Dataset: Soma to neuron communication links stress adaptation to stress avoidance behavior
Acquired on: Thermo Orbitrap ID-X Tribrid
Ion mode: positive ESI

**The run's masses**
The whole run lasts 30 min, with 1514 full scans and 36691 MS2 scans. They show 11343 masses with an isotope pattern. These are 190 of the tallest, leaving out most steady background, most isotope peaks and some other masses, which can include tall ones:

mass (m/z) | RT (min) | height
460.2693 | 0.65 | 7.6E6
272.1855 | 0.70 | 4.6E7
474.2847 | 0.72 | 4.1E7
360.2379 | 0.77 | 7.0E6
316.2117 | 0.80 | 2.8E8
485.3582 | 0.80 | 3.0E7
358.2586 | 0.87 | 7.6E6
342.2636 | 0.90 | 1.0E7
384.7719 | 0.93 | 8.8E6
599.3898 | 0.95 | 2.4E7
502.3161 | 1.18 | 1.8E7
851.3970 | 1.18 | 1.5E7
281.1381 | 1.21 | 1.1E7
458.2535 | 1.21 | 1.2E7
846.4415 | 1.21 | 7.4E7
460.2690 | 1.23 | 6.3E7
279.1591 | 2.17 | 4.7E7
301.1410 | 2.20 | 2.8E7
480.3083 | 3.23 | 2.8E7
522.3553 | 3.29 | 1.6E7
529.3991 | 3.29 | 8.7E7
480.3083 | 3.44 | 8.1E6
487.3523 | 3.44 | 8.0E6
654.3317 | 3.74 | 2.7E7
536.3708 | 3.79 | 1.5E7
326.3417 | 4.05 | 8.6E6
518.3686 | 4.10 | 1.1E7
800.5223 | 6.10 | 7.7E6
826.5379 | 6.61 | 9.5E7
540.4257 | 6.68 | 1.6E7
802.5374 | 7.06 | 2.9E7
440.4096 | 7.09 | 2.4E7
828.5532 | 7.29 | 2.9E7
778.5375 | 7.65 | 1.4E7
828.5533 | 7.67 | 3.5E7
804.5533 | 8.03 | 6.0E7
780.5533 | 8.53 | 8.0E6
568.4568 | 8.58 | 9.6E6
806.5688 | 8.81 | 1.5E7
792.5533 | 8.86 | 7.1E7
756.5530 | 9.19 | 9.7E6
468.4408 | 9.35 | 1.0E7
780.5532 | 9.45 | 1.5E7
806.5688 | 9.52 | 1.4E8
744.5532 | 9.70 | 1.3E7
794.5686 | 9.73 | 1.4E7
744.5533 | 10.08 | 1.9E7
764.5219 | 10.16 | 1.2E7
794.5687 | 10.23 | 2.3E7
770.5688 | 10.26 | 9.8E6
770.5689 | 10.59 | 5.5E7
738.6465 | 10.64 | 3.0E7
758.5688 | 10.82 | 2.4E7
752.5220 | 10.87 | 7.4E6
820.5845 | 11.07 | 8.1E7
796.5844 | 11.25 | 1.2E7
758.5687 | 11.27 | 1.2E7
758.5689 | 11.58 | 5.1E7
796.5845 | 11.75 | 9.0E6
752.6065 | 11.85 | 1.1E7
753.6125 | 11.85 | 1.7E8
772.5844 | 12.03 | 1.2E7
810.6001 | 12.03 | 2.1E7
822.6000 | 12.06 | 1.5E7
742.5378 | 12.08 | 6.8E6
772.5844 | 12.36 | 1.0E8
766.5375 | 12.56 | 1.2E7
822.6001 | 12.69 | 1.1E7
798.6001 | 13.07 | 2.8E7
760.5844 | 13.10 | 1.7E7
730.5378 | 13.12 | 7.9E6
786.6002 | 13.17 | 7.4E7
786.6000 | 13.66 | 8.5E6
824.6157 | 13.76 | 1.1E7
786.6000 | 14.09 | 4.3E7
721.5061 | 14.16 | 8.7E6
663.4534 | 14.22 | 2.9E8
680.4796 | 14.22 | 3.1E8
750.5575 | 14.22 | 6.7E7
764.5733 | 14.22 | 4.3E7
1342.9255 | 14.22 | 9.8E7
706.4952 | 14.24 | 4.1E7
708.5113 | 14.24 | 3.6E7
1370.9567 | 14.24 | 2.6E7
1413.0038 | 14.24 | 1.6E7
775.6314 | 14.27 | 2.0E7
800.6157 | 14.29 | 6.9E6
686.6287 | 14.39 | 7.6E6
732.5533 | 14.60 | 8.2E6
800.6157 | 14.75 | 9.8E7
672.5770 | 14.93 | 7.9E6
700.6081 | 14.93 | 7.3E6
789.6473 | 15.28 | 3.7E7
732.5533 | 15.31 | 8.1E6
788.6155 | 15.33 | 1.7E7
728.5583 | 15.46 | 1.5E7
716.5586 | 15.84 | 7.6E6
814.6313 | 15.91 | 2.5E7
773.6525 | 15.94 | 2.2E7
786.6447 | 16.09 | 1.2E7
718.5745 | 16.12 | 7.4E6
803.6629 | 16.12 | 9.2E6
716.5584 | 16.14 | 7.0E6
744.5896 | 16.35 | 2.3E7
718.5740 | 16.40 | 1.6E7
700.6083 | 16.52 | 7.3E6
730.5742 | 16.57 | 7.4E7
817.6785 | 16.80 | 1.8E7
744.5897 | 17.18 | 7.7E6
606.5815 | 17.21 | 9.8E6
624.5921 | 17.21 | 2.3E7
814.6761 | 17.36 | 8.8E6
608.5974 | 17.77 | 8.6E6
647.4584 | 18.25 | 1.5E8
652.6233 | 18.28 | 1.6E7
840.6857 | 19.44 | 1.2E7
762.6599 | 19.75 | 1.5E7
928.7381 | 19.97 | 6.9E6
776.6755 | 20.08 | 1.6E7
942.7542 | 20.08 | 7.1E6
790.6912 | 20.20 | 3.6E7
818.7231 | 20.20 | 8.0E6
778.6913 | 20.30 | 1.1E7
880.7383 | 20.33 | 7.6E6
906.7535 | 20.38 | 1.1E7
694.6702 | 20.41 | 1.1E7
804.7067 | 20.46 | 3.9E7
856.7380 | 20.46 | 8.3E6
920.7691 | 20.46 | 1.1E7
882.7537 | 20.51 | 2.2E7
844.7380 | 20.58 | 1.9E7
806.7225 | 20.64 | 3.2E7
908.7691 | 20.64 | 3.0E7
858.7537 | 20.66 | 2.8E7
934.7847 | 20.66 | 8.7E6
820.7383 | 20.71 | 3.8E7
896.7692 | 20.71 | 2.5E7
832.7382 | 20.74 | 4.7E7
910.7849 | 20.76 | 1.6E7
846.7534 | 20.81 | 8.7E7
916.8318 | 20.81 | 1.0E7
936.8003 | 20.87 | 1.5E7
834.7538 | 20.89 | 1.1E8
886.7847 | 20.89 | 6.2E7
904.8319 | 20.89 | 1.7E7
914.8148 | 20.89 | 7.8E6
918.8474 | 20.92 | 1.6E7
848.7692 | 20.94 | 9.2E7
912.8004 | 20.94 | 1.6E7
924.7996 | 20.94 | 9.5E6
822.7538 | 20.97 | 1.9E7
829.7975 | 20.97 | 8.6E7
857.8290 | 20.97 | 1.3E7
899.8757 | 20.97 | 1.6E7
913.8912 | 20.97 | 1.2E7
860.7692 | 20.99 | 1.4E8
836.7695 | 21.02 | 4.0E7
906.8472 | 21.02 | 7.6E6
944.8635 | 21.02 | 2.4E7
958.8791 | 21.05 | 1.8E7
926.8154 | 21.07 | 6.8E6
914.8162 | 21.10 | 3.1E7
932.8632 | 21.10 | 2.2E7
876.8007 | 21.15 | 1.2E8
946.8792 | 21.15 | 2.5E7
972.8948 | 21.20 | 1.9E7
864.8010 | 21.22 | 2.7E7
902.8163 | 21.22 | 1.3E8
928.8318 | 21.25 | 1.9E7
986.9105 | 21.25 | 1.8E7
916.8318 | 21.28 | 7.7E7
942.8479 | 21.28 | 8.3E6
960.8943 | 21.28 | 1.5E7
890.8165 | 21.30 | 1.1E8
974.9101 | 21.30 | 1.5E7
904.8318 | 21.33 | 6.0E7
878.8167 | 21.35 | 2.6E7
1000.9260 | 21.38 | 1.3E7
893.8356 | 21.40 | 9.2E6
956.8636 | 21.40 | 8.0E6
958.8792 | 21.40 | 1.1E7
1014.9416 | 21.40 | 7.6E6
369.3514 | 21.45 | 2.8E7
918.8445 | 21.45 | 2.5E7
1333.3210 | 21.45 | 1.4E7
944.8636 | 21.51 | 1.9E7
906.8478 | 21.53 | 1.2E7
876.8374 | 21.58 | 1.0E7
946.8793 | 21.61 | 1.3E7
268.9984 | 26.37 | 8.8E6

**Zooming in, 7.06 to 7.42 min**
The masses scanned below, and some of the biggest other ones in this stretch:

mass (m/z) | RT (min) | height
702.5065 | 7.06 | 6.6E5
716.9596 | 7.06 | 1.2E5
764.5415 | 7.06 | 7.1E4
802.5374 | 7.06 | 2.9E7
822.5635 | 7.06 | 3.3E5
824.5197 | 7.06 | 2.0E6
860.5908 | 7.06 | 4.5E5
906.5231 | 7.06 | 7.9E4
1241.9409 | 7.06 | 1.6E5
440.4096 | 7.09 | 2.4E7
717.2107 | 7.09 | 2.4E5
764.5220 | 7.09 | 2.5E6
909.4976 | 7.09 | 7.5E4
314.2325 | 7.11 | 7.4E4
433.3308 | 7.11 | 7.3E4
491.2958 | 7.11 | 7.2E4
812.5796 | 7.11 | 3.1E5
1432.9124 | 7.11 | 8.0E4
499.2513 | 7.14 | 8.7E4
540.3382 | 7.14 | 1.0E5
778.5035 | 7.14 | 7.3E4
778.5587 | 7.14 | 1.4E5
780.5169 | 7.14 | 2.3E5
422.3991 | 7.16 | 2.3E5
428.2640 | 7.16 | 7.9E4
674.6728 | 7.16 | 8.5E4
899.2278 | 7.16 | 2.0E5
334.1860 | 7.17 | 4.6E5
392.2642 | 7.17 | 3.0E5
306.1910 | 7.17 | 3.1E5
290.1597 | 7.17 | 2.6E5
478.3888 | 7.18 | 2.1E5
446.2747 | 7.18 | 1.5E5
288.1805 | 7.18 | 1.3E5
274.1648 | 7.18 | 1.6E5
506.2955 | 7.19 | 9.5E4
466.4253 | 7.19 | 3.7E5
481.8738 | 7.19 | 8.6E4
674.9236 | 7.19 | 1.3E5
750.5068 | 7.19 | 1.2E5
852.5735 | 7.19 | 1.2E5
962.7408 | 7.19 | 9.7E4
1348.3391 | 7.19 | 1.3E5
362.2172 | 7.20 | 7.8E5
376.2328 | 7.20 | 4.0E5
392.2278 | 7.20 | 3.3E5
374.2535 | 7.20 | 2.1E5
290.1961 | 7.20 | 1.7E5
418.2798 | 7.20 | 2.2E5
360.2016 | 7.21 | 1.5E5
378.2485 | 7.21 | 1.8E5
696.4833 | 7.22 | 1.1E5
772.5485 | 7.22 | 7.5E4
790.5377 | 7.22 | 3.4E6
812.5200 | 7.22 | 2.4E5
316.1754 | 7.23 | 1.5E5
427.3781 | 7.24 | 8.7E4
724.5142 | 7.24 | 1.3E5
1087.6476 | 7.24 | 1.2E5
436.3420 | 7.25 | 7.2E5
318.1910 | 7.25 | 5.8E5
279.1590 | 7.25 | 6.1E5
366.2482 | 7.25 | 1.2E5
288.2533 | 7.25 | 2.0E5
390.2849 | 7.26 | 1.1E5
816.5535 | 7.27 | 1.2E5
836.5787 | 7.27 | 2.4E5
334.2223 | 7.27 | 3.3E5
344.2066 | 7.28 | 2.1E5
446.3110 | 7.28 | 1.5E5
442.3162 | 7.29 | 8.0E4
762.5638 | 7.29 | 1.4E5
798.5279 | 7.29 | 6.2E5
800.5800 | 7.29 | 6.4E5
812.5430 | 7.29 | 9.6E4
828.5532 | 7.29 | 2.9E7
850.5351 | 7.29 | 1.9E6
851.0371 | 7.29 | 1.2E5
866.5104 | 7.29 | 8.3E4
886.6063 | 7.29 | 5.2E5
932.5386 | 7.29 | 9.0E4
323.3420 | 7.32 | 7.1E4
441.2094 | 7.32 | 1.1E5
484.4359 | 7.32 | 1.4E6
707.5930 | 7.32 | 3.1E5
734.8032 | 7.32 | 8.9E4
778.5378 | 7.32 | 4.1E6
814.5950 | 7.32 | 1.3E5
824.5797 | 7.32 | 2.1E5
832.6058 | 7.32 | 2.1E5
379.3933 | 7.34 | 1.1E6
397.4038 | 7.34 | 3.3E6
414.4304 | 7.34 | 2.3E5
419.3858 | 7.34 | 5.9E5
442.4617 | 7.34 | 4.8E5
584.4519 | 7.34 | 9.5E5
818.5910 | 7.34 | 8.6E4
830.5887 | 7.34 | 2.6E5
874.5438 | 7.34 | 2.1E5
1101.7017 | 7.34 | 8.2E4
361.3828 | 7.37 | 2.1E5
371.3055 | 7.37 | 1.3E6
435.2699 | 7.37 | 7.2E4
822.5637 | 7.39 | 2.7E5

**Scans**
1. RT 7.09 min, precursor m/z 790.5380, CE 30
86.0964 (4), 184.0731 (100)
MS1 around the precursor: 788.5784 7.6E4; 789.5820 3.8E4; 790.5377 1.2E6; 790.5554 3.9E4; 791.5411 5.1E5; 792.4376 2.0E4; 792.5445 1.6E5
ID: Tentative composition C45H77NO8P+.
Peak formulas, by exact mass:
  184.0731: C5H15NO4P+

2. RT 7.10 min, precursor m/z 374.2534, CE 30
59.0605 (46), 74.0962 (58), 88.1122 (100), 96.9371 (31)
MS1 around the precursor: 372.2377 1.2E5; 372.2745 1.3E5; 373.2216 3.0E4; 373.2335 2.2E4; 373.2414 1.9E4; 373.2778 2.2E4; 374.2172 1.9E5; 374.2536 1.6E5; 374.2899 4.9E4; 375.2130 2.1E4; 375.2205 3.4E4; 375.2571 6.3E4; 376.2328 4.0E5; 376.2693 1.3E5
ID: Tentative composition C19H36NO6+. This scan alone may not settle the call. Confidence 0.88. The spectrum may be mixed.
Peak formulas, by exact mass:
  74.0962: C4H12N+
  88.1122: C5H14N+

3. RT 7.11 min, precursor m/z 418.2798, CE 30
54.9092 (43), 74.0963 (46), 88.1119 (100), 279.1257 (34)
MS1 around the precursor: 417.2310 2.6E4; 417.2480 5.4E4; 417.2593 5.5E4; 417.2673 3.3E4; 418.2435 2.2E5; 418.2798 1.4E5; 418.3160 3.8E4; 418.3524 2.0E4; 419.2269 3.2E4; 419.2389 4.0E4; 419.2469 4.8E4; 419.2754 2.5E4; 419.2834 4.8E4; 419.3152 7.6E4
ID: Tentative composition C21H40NO7+. This scan alone may not settle the call. Confidence 0.89. The spectrum may be mixed.
Peak formulas, by exact mass:
  74.0963: C4H12N+
  88.1119: C5H14N+

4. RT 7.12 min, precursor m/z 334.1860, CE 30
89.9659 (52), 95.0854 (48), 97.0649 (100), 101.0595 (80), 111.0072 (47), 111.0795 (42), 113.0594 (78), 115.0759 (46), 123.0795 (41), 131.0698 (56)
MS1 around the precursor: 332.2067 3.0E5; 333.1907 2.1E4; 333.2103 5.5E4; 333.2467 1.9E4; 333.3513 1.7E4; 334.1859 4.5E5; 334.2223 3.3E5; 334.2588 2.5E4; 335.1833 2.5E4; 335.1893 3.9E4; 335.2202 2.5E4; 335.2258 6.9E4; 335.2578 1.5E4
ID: C15H28NO7+; most likely C15H24O7 as [M+NH4]+. No structure assigned. Confidence 0.77.
Peak formulas, by exact mass:
  95.0854: C7H11+
  97.0649: C6H9O+
  101.0595: C5H9O2+
  111.0072: C5H3O3+
  111.0795: C7H11O+
  113.0594: C6H9O2+
  115.0759: C6H11O2+
  123.0795: C8H11O+
  131.0698: C6H11O3+

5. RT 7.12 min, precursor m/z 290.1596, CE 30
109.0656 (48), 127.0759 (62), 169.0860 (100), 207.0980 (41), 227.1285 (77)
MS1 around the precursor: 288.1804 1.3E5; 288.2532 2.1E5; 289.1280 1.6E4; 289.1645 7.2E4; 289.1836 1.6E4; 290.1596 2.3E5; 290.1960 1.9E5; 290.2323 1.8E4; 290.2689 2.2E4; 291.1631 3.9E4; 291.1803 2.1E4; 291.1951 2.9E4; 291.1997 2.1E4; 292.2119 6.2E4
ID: The ion is C13H24NO6+. This scan alone may not settle the call. The spectrum may be mixed.

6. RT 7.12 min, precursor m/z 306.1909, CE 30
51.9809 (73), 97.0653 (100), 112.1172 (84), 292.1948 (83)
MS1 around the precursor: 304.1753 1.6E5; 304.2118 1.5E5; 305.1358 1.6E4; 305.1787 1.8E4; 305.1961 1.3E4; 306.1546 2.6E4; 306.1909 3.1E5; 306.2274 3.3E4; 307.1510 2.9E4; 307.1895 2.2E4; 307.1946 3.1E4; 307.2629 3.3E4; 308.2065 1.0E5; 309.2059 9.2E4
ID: Tentative composition C14H28NO6+. This scan alone may not settle the call. Much of the strong signal is not assigned to this ion.

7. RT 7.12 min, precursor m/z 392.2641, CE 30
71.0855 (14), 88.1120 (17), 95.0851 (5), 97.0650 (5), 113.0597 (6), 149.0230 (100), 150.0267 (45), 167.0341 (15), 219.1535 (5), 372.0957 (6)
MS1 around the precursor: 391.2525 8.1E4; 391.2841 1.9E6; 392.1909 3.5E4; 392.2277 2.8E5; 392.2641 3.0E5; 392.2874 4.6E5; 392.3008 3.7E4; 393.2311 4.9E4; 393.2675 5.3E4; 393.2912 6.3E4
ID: Tentative composition C19H38NO7+. Another ion of the same compound would help confirm this. Confidence 0.68. The spectrum may be mixed.
Peak formulas, by exact mass:
  71.0855: C5H11+
  88.1120: C5H14N+
  95.0851: C7H11+
  97.0650: C6H9O+
  113.0597: C6H9O2+
  149.0230: C8H5O3+
  167.0341: C8H7O4+

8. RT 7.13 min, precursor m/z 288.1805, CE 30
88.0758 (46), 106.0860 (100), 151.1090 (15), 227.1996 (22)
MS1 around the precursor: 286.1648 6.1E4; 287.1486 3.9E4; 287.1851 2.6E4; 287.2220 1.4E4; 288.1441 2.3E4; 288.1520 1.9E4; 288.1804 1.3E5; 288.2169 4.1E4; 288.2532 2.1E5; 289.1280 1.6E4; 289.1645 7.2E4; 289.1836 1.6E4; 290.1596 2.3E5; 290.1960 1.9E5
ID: The ion is C14H26NO5+. This scan alone may not settle the call. Confidence 0.96. The spectrum may be mixed.
Peak formulas, by exact mass:
  88.0758: C4H10NO+
  106.0860: C4H12NO2+

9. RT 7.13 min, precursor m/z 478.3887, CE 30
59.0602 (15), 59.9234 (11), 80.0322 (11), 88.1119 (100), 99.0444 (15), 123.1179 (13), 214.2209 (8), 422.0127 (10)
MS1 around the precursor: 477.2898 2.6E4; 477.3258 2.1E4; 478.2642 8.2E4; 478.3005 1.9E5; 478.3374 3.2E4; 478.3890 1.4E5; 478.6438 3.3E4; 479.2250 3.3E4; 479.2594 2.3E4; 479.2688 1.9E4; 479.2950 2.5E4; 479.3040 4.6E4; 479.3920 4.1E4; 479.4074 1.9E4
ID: Tentative composition C29H52NO4+. This scan alone may not settle the call. Confidence 0.89. The spectrum may be mixed.
Peak formulas, by exact mass:
  88.1119: C5H14N+
  99.0444: C5H7O2+

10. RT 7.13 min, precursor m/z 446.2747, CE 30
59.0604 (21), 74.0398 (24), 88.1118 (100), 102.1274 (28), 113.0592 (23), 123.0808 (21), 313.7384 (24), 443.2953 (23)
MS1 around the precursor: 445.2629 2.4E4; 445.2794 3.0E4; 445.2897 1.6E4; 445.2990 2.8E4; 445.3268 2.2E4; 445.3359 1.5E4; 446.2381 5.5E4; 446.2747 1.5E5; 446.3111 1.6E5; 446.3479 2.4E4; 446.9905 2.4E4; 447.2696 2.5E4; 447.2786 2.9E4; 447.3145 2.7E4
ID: By mass alone: 113.0592 C6H9O2+, 102.1274 C6H16N+, 88.1118 C5H14N+, 59.0604 C2H7N2+. The spectrum may be mixed.

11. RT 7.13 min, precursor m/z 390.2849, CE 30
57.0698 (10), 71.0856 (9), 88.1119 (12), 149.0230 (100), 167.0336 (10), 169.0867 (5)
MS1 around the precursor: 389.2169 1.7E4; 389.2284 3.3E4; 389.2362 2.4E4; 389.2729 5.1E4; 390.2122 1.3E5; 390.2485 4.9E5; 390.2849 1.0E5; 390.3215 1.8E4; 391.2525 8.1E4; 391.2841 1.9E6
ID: Tentative composition C20H40NO6+. Another ion of the same compound would help confirm this. Confidence 0.71. The spectrum may be mixed.
Peak formulas, by exact mass:
  57.0698: C4H9+
  71.0856: C5H11+
  88.1119: C5H14N+
  149.0230: C8H5O3+
  167.0336: C8H7O4+

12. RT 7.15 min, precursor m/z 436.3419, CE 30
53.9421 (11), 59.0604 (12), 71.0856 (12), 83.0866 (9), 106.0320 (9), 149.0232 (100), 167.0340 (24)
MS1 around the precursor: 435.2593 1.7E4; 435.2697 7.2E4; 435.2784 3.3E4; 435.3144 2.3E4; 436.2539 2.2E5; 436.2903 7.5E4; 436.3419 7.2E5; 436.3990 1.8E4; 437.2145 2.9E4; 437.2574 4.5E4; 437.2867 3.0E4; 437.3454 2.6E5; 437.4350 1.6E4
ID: C26H46NO4+; most likely C26H42O4 as [M+NH4]+. No structure assigned. Confidence 0.93.
Peak formulas, by exact mass:
  71.0856: C5H11+
  149.0232: C8H5O3+
  167.0340: C8H7O4+

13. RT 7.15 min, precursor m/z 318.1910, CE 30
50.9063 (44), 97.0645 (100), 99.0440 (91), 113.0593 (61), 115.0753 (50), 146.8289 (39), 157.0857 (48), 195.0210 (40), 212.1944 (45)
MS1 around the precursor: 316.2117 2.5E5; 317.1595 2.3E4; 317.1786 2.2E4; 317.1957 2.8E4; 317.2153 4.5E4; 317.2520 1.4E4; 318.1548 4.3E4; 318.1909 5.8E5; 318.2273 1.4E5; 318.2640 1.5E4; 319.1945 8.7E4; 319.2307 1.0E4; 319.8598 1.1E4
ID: Tentative composition C15H28NO6+. Confidence 0.79.
Peak formulas, by exact mass:
  97.0645: C6H9O+
  99.0440: C5H7O2+
  113.0593: C6H9O2+
  115.0753: C6H11O2+
  157.0857: C8H13O3+

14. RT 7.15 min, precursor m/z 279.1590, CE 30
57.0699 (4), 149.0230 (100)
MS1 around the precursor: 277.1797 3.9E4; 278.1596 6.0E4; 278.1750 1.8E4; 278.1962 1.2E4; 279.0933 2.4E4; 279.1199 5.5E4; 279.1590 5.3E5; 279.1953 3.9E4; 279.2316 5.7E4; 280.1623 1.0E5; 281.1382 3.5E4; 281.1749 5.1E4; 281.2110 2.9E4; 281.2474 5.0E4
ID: C16H23O4+; most likely C16H22O4 as [M+H]+. No structure assigned. Confidence 0.73.
Possible structures for C16H22O4 [M+H]+ (probability):
  Diisobutyl phthalate, CC(C)COC(=O)c1ccccc1C(=O)OCC(C)C 0.26
  Dibutyl phthalate, CCCCOC(=O)c1ccccc1C(=O)OCCCC 0.10
  Octyl hydrogen phthalate, CCCCCCCCOC(=O)c1ccccc1C(=O)O 0.06
  something else 0.58
Peak formulas, by exact mass:
  57.0699: C4H9+
  149.0230: C8H5O3+

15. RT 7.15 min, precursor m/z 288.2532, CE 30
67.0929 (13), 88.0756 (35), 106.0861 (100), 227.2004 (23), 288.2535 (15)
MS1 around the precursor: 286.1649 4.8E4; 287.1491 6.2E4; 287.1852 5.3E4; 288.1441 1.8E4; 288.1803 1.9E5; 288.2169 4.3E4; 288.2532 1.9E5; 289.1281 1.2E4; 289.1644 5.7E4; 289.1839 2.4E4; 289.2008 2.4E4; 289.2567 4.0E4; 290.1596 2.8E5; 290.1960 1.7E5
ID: [M+H]+ of C16H33NO3: Lauryl diethanolamide, CCCCCCCCCCCC(=O)N(CCO)CCO, or an isomer much like it. Confidence 0.99.
Possible structures for C16H33NO3 [M+H]+ (probability):
  Lauryl diethanolamide, CCCCCCCCCCCC(=O)N(CCO)CCO 0.16
  something else 0.84
Peak formulas, by exact mass:
  88.0756: C4H10NO+
  106.0861: C4H12NO2+
  227.2004: C14H27O2+ (loss of C2H7NO)
  288.2535: precursor

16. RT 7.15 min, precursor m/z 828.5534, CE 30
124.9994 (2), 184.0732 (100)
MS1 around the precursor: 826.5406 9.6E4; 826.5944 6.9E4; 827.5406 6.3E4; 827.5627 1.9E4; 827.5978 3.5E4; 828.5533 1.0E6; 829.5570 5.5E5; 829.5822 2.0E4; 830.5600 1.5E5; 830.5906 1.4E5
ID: C48H79NO8P+; most likely C48H78NO8P as [M+H]+. No structure assigned. Confidence 0.99. Likely class: Glycerophospholipids.
Peak formulas, by exact mass:
  184.0732: C5H15NO4P+

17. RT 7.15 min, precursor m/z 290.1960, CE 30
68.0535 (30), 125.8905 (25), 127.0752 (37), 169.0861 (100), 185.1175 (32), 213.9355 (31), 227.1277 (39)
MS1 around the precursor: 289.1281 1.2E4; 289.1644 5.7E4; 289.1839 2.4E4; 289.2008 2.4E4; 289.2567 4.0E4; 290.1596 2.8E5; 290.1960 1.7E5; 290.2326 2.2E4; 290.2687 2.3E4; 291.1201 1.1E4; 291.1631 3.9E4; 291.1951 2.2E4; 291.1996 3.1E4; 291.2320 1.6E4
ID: C14H28NO5+; most likely C14H24O5 as [M+NH4]+. No structure assigned. Much of the strong signal is not assigned to this ion. The spectrum may be mixed.

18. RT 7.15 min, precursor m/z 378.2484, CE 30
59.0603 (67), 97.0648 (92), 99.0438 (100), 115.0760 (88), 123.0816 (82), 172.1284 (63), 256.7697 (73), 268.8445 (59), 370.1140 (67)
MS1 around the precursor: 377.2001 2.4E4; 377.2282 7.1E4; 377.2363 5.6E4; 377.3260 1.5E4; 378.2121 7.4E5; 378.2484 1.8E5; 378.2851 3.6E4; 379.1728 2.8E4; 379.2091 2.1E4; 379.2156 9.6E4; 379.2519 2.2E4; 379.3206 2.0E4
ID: Tentative composition C18H36NO7+. This scan alone may not settle the call. The spectrum may be mixed.

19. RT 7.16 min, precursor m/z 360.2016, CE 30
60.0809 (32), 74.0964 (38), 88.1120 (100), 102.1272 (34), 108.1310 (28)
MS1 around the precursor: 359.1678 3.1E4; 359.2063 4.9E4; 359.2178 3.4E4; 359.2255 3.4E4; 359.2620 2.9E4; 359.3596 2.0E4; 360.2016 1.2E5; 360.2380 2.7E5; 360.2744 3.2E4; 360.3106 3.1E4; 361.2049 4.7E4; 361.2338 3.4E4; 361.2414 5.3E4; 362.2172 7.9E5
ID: Tentative composition C17H30NO7+. Another ion of the same compound would help confirm this. Confidence 0.66. The spectrum may be mixed.
Peak formulas, by exact mass:
  60.0809: C3H10N+
  74.0964: C4H12N+
  88.1120: C5H14N+
  102.1272: C6H16N+

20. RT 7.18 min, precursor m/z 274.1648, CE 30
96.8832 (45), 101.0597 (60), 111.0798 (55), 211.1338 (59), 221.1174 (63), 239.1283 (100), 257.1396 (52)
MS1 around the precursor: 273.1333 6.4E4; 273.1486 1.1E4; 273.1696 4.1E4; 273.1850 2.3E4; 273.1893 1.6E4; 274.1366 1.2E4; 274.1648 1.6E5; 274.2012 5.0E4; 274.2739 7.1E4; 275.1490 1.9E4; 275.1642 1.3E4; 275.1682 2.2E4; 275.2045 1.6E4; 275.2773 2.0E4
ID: C13H24NO5+; most likely C13H20O5 as [M+NH4]+. No structure assigned. Confidence 0.97.
Peak formulas, by exact mass:
  101.0597: C5H9O2+
  111.0798: C7H11O+
  221.1174: C13H17O3+ (loss of 2 H2O + NH3)
  239.1283: C13H19O4+ (loss of H2O + NH3)

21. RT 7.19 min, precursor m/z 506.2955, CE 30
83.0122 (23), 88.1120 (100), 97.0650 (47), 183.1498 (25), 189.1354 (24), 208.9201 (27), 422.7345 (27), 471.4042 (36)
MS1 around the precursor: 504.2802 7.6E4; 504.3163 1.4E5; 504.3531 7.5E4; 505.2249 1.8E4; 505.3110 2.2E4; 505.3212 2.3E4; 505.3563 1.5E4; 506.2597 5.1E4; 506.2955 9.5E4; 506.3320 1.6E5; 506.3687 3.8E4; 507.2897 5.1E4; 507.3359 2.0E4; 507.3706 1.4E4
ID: By mass alone: 97.0650 C6H9O+, 88.1120 C5H14N+, 83.0122 C4H3O2+. The spectrum may be mixed.

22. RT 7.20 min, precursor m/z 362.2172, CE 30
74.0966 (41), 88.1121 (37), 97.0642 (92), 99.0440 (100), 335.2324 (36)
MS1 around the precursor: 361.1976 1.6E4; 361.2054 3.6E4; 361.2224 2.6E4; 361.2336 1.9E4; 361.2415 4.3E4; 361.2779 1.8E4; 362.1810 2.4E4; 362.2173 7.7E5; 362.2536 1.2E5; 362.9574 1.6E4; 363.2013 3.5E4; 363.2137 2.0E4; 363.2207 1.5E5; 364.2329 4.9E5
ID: The ion is C17H32NO7+. Confidence 0.93.
Peak formulas, by exact mass:
  97.0642: C6H9O+
  99.0440: C5H7O2+

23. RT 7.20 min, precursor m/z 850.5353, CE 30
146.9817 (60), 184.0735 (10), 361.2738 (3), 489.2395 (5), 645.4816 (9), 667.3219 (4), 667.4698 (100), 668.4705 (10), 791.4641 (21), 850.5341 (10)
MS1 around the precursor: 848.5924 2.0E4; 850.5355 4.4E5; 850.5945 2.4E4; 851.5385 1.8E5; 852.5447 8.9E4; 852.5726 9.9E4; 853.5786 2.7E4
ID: Appears at about the same time as scan 16, and together they fit one molecule, C48H78NO8P, as [M+H]+ there and [M+Na]+ here. That would make the ion C48H78NNaO8P+.
Peak formulas, by exact mass:
  146.9817: C2H5NaO4P+
  489.2395: C27H38O6P+
  645.4816: C34H71NaO7P+
  850.5341: precursor

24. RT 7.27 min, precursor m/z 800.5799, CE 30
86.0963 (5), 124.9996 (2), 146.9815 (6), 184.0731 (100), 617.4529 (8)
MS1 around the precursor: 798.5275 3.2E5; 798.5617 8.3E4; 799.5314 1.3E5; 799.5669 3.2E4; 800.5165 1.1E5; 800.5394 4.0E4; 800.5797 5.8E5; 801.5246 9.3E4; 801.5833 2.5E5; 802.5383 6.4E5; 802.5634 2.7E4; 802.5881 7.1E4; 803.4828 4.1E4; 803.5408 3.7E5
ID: Tentative composition C44H83NO9P+. Confidence 0.88.
Peak formulas, by exact mass:
  86.0963: C5H12N+
  184.0731: C5H15NO4P+
  617.4529: C34H66O7P+

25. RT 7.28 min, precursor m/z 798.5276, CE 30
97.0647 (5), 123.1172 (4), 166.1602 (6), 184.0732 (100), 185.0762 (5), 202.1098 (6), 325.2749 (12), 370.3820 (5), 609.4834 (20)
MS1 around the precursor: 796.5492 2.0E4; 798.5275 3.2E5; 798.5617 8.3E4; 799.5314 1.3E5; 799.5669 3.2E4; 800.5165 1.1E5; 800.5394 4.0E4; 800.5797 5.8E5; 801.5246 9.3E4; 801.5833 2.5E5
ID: The ion is C43H77NO10P+. Confidence 0.91. Likely class: Glycerophospholipids.
Peak formulas, by exact mass:
  97.0647: C6H9O+
  123.1172: C9H15+
  184.0732: C5H15NO4P+
  325.2749: C23H35N+•
  609.4834: C33H70O7P+

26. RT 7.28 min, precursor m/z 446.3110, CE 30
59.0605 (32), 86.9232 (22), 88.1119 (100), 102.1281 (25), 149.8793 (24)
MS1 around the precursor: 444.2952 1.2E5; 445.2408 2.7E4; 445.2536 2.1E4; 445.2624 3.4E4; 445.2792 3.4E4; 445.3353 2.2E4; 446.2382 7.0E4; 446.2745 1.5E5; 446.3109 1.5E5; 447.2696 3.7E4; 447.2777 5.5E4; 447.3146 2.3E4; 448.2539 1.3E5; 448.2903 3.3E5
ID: By mass alone: 88.1119 C5H14N+, 59.0605 C2H7N2+. The spectrum may be mixed.

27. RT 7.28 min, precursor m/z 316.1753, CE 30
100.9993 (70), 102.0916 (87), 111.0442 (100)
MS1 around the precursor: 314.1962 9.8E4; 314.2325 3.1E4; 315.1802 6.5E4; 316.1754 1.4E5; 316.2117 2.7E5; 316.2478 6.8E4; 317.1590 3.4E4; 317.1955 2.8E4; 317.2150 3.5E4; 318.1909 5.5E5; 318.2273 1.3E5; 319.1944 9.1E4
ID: Tentative composition C15H26NO6+. Confidence 0.57. The spectrum may be mixed.
Peak formulas, by exact mass:
  102.0916: C5H12NO+
  111.0442: C6H7O2+

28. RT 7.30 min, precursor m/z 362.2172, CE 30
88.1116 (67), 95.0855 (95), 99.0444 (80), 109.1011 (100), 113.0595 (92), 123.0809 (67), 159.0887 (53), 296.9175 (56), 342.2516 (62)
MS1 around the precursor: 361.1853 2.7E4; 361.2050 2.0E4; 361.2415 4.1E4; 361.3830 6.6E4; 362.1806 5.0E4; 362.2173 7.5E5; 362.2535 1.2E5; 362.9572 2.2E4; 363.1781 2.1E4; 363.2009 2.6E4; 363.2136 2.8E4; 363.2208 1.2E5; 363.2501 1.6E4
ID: Tentative composition C17H32NO7+. This scan alone may not settle the call. Confidence 0.88.
Peak formulas, by exact mass:
  88.1116: C5H14N+
  95.0855: C7H11+
  99.0444: C5H7O2+
  109.1011: C8H13+
  113.0595: C6H9O2+
  123.0809: C8H11O+

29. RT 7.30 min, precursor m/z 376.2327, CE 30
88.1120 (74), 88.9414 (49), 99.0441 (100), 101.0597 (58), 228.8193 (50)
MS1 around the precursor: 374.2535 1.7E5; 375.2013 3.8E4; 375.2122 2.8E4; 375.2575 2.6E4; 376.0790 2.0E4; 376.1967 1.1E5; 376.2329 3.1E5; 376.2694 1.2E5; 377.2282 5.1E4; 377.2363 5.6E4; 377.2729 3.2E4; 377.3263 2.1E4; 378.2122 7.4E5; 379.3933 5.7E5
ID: Tentative composition C18H34NO7+. Confidence 0.89.
Peak formulas, by exact mass:
  88.1120: C5H14N+
  99.0441: C5H7O2+
  101.0597: C5H9O2+

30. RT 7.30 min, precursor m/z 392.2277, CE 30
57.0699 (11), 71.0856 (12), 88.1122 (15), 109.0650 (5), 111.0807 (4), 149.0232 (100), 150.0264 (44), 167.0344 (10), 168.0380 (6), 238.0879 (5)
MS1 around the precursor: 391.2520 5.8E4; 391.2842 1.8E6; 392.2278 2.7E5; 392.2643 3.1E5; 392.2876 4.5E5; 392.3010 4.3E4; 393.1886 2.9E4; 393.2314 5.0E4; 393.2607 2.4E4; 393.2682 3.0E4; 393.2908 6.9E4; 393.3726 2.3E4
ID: Tentative composition C18H34NO8+. This spectrum alone may not be enough to confirm it. Confidence 0.73. The spectrum may be mixed.
Peak formulas, by exact mass:
  57.0699: C4H9+
  71.0856: C5H11+
  109.0650: C7H9O+
  111.0807: C7H11O+
  149.0232: C8H5O3+
  167.0344: C8H7O4+

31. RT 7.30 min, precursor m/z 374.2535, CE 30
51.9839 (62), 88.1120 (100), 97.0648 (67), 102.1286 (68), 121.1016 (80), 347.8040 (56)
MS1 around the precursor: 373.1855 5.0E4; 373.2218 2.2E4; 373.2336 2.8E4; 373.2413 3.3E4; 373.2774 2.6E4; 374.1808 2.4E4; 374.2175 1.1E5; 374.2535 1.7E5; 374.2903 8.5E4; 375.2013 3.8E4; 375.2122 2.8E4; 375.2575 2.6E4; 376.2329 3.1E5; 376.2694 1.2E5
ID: Tentative composition C19H36NO6+. This scan alone may not settle the call. Confidence 0.88. The spectrum may be mixed.
Peak formulas, by exact mass:
  88.1120: C5H14N+
  97.0648: C6H9O+
  121.1016: C9H13+

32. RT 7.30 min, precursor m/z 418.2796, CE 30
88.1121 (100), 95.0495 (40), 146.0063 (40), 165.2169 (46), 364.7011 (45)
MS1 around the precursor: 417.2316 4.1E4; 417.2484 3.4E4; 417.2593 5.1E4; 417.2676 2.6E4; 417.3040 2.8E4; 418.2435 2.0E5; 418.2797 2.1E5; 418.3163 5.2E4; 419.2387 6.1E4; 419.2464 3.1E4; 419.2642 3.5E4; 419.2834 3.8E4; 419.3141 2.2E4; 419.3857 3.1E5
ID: Tentative composition C21H40NO7+. Another ion of the same compound would help confirm this. Confidence 0.71. The spectrum may be mixed.
Peak formulas, by exact mass:
  88.1121: C5H14N+
  95.0495: C6H7O+

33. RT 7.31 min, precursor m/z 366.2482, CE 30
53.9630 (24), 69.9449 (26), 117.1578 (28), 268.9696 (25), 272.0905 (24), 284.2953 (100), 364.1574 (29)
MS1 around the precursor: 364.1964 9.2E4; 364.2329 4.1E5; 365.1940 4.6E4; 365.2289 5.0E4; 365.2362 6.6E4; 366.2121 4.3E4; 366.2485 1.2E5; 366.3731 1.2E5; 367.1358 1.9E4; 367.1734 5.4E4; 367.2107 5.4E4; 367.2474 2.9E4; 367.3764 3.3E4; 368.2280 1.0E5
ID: Tentative composition C17H36NO7+. Another ion of the same compound would help confirm this. Much of the strong signal is not assigned to this ion. The spectrum may be mixed.

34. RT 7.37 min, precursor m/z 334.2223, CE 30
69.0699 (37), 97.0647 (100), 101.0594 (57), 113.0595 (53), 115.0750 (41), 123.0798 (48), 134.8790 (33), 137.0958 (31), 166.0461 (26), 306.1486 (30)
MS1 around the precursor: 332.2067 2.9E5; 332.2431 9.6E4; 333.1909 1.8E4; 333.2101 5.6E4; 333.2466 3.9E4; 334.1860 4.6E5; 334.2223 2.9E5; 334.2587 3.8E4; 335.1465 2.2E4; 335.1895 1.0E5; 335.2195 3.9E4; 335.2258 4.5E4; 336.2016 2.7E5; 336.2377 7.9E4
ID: Tentative composition C16H32NO6+. Confidence 0.72. The spectrum may be mixed.
Peak formulas, by exact mass:
  69.0699: C5H9+
  97.0647: C6H9O+
  101.0594: C5H9O2+
  113.0595: C6H9O2+
  115.0750: C6H11O2+
  123.0798: C8H11O+
  137.0958: C9H13O+

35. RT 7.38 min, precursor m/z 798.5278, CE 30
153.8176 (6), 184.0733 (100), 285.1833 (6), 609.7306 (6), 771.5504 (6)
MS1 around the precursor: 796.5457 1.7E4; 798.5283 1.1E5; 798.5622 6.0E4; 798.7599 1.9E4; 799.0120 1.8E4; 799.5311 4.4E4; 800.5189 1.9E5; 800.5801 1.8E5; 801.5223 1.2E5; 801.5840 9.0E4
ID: Tentative composition C43H77NO10P+. Confidence 0.84.
Peak formulas, by exact mass:
  184.0733: C5H15NO4P+

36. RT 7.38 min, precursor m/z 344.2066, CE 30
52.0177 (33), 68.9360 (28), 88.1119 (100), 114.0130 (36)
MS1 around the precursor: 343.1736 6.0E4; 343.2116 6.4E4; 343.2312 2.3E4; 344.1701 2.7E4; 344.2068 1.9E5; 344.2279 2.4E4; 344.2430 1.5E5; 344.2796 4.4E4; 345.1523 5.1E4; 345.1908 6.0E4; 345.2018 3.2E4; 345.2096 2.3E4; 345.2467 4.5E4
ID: Tentative composition C17H30NO6+. Another ion of the same compound would help confirm this. Confidence 0.84. The spectrum may be mixed.
Peak formulas, by exact mass:
  52.0177: C3H2N+
  88.1119: C5H14N+

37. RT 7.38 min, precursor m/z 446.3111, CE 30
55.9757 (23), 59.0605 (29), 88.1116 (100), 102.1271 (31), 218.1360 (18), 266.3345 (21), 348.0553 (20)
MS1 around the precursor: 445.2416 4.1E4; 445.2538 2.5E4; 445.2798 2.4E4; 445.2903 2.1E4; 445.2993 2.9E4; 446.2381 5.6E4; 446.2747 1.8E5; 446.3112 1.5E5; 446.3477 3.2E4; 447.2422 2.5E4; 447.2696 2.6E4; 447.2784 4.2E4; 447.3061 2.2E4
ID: By mass alone: 102.1271 C6H16N+, 88.1116 C5H14N+, 59.0605 C2H7N2+. The spectrum may be mixed.

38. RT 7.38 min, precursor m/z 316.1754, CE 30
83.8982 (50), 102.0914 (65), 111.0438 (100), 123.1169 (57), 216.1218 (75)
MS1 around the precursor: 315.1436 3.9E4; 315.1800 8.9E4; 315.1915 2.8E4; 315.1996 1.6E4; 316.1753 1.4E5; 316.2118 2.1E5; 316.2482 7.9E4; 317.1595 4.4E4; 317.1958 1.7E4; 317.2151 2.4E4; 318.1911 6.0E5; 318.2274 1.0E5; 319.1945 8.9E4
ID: Tentative composition C15H26NO6+. Confidence 0.65. The spectrum may be mixed.
Peak formulas, by exact mass:
  102.0914: C5H12NO+
  111.0438: C6H7O2+
  123.1169: C9H15+
  216.1218: C10H18NO4+

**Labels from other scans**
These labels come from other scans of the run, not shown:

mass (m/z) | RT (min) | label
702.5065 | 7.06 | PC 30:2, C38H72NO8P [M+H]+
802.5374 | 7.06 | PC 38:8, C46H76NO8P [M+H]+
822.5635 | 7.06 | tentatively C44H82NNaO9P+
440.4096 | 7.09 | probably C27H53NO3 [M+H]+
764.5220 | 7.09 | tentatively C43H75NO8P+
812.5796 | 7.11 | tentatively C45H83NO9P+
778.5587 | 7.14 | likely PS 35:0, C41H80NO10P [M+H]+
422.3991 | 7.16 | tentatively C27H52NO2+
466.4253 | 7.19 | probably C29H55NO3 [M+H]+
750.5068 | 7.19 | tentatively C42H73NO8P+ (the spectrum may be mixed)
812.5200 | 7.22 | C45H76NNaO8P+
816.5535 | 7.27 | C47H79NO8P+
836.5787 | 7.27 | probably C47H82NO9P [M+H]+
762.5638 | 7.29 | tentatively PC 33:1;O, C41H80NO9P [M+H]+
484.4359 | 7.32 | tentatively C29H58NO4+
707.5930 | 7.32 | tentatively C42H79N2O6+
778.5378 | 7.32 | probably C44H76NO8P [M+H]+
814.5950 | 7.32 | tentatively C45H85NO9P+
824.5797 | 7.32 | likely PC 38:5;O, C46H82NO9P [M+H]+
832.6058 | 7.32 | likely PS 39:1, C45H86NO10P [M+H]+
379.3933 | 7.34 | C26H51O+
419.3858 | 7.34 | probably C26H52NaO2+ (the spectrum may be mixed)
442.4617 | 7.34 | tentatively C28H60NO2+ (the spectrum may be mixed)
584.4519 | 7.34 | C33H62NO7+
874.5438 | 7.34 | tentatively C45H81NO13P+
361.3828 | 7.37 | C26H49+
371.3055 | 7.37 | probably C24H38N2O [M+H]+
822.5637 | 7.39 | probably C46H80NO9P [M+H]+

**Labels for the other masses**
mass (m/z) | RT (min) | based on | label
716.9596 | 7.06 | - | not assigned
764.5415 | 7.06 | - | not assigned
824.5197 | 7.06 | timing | probably [M+Na]+ of the molecule that gives 802.5374 (PC 38:8)
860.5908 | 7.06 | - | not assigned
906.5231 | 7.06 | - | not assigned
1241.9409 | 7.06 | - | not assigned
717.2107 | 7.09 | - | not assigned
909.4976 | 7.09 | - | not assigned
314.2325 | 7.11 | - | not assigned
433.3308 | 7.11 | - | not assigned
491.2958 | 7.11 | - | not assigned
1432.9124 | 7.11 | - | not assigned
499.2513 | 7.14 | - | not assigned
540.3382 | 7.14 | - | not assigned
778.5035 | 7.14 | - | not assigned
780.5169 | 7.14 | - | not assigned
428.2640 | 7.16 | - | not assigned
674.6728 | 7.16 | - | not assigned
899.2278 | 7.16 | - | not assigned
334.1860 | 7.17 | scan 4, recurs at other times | probably C15H24O7 [M+NH4]+ (perhaps background, or a peak's tail)
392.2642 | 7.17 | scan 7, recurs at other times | tentatively C19H38NO7+ (the spectrum may be mixed) (perhaps background, or a peak's tail)
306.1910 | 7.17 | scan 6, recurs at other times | tentatively C14H28NO6+ (the spectrum may be mixed) (perhaps background, or a peak's tail)
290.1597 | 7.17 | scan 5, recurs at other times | probably C13H24NO6+ (the spectrum may be mixed) (perhaps background, or a peak's tail)
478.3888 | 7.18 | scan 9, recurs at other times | tentatively C29H52NO4+ (the spectrum may be mixed) (perhaps background, or a peak's tail)
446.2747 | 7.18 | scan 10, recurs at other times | not assigned (perhaps background, or a peak's tail)
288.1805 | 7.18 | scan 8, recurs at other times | probably C14H26NO5+ (the spectrum may be mixed) (perhaps background, or a peak's tail)
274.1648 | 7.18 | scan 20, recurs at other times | probably C13H20O5 [M+NH4]+ (perhaps background, or a peak's tail)
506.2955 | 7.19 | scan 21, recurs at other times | not assigned (perhaps background, or a peak's tail)
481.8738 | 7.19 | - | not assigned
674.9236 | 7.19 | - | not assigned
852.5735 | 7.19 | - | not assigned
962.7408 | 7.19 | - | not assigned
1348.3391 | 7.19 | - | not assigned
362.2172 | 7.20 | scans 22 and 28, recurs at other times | C17H32NO7+ (perhaps background, or a peak's tail)
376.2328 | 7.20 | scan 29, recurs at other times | tentatively C18H34NO7+ (perhaps background, or a peak's tail)
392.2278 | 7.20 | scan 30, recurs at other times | tentatively C18H34NO8+ (the spectrum may be mixed) (perhaps background, or a peak's tail)
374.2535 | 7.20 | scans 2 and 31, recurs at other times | tentatively C19H36NO6+ (the spectrum may be mixed) (perhaps background, or a peak's tail)
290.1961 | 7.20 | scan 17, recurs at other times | probably C14H24O5 [M+NH4]+ (the spectrum may be mixed) (perhaps background, or a peak's tail)
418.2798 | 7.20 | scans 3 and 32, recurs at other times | tentatively C21H40NO7+ (the spectrum may be mixed) (perhaps background, or a peak's tail)
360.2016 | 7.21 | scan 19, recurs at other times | tentatively C17H30NO7+ (the spectrum may be mixed) (perhaps background, or a peak's tail)
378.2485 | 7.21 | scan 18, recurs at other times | tentatively C18H36NO7+ (the spectrum may be mixed) (perhaps background, or a peak's tail)
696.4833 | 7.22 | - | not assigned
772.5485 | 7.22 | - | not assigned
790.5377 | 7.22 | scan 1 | tentatively C45H77NO8P+
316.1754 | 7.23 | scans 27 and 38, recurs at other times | tentatively C15H26NO6+ (the spectrum may be mixed) (perhaps background, or a peak's tail)
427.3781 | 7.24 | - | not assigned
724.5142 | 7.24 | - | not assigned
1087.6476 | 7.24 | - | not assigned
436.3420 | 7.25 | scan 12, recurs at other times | probably C26H42O4 [M+NH4]+ (perhaps background, or a peak's tail)
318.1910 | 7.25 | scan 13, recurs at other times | tentatively C15H28NO6+ (perhaps background, or a peak's tail)
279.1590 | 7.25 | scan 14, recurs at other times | probably C16H22O4 [M+H]+ (perhaps background, or a peak's tail)
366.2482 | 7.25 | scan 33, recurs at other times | tentatively C17H36NO7+ (the spectrum may be mixed) (perhaps background, or a peak's tail)
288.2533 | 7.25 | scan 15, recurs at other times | Lauryl diethanolamide or an isomer, C16H33NO3 [M+H]+, usually a lab contaminant (perhaps background, or a peak's tail)
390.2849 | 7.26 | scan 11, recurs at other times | tentatively C20H40NO6+ (the spectrum may be mixed) (perhaps background, or a peak's tail)
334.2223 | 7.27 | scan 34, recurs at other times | tentatively C16H32NO6+ (the spectrum may be mixed) (perhaps background, or a peak's tail)
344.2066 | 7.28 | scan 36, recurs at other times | tentatively C17H30NO6+ (the spectrum may be mixed) (perhaps background, or a peak's tail)
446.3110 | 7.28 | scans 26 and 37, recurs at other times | not assigned (perhaps background, or a peak's tail)
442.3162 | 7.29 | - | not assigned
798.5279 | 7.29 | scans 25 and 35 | C43H77NO10P+
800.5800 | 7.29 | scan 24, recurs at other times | tentatively C44H83NO9P+ (perhaps background, or a peak's tail)
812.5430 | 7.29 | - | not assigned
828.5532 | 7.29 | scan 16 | probably C48H78NO8P [M+H]+
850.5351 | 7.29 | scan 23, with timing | probably [M+Na]+ of the molecule that gives 828.5532 (C48H78NO8P)
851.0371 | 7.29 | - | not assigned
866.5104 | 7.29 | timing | probably [M+K]+ of the molecule that gives 828.5532 (C48H78NO8P)
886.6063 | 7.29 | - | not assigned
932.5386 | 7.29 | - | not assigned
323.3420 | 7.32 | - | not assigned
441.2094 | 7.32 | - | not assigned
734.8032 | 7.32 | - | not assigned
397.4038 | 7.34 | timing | probably [M+H]+ of the molecule that gives 419.3858 (C26H52O2)
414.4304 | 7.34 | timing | probably [M+NH4]+ of the molecule that gives 419.3858 (C26H52O2)
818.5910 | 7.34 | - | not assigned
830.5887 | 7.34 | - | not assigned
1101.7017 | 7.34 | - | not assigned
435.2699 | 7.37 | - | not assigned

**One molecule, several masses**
- At 7.06 min, 2 masses probably come from one molecule, PC 38:8 (C46H76NO8P): 802.5374 [M+H]+ and 824.5197 [M+Na]+.
- At 7.29 min, 3 masses probably come from one molecule, C48H78NO8P: 828.5532 [M+H]+, 850.5351 [M+Na]+ and 866.5104 [M+K]+.
- At 7.34 min, 3 masses probably come from one molecule, C26H52O2: 419.3858 [M+Na]+, 397.4038 [M+H]+ and 414.4304 [M+NH4]+.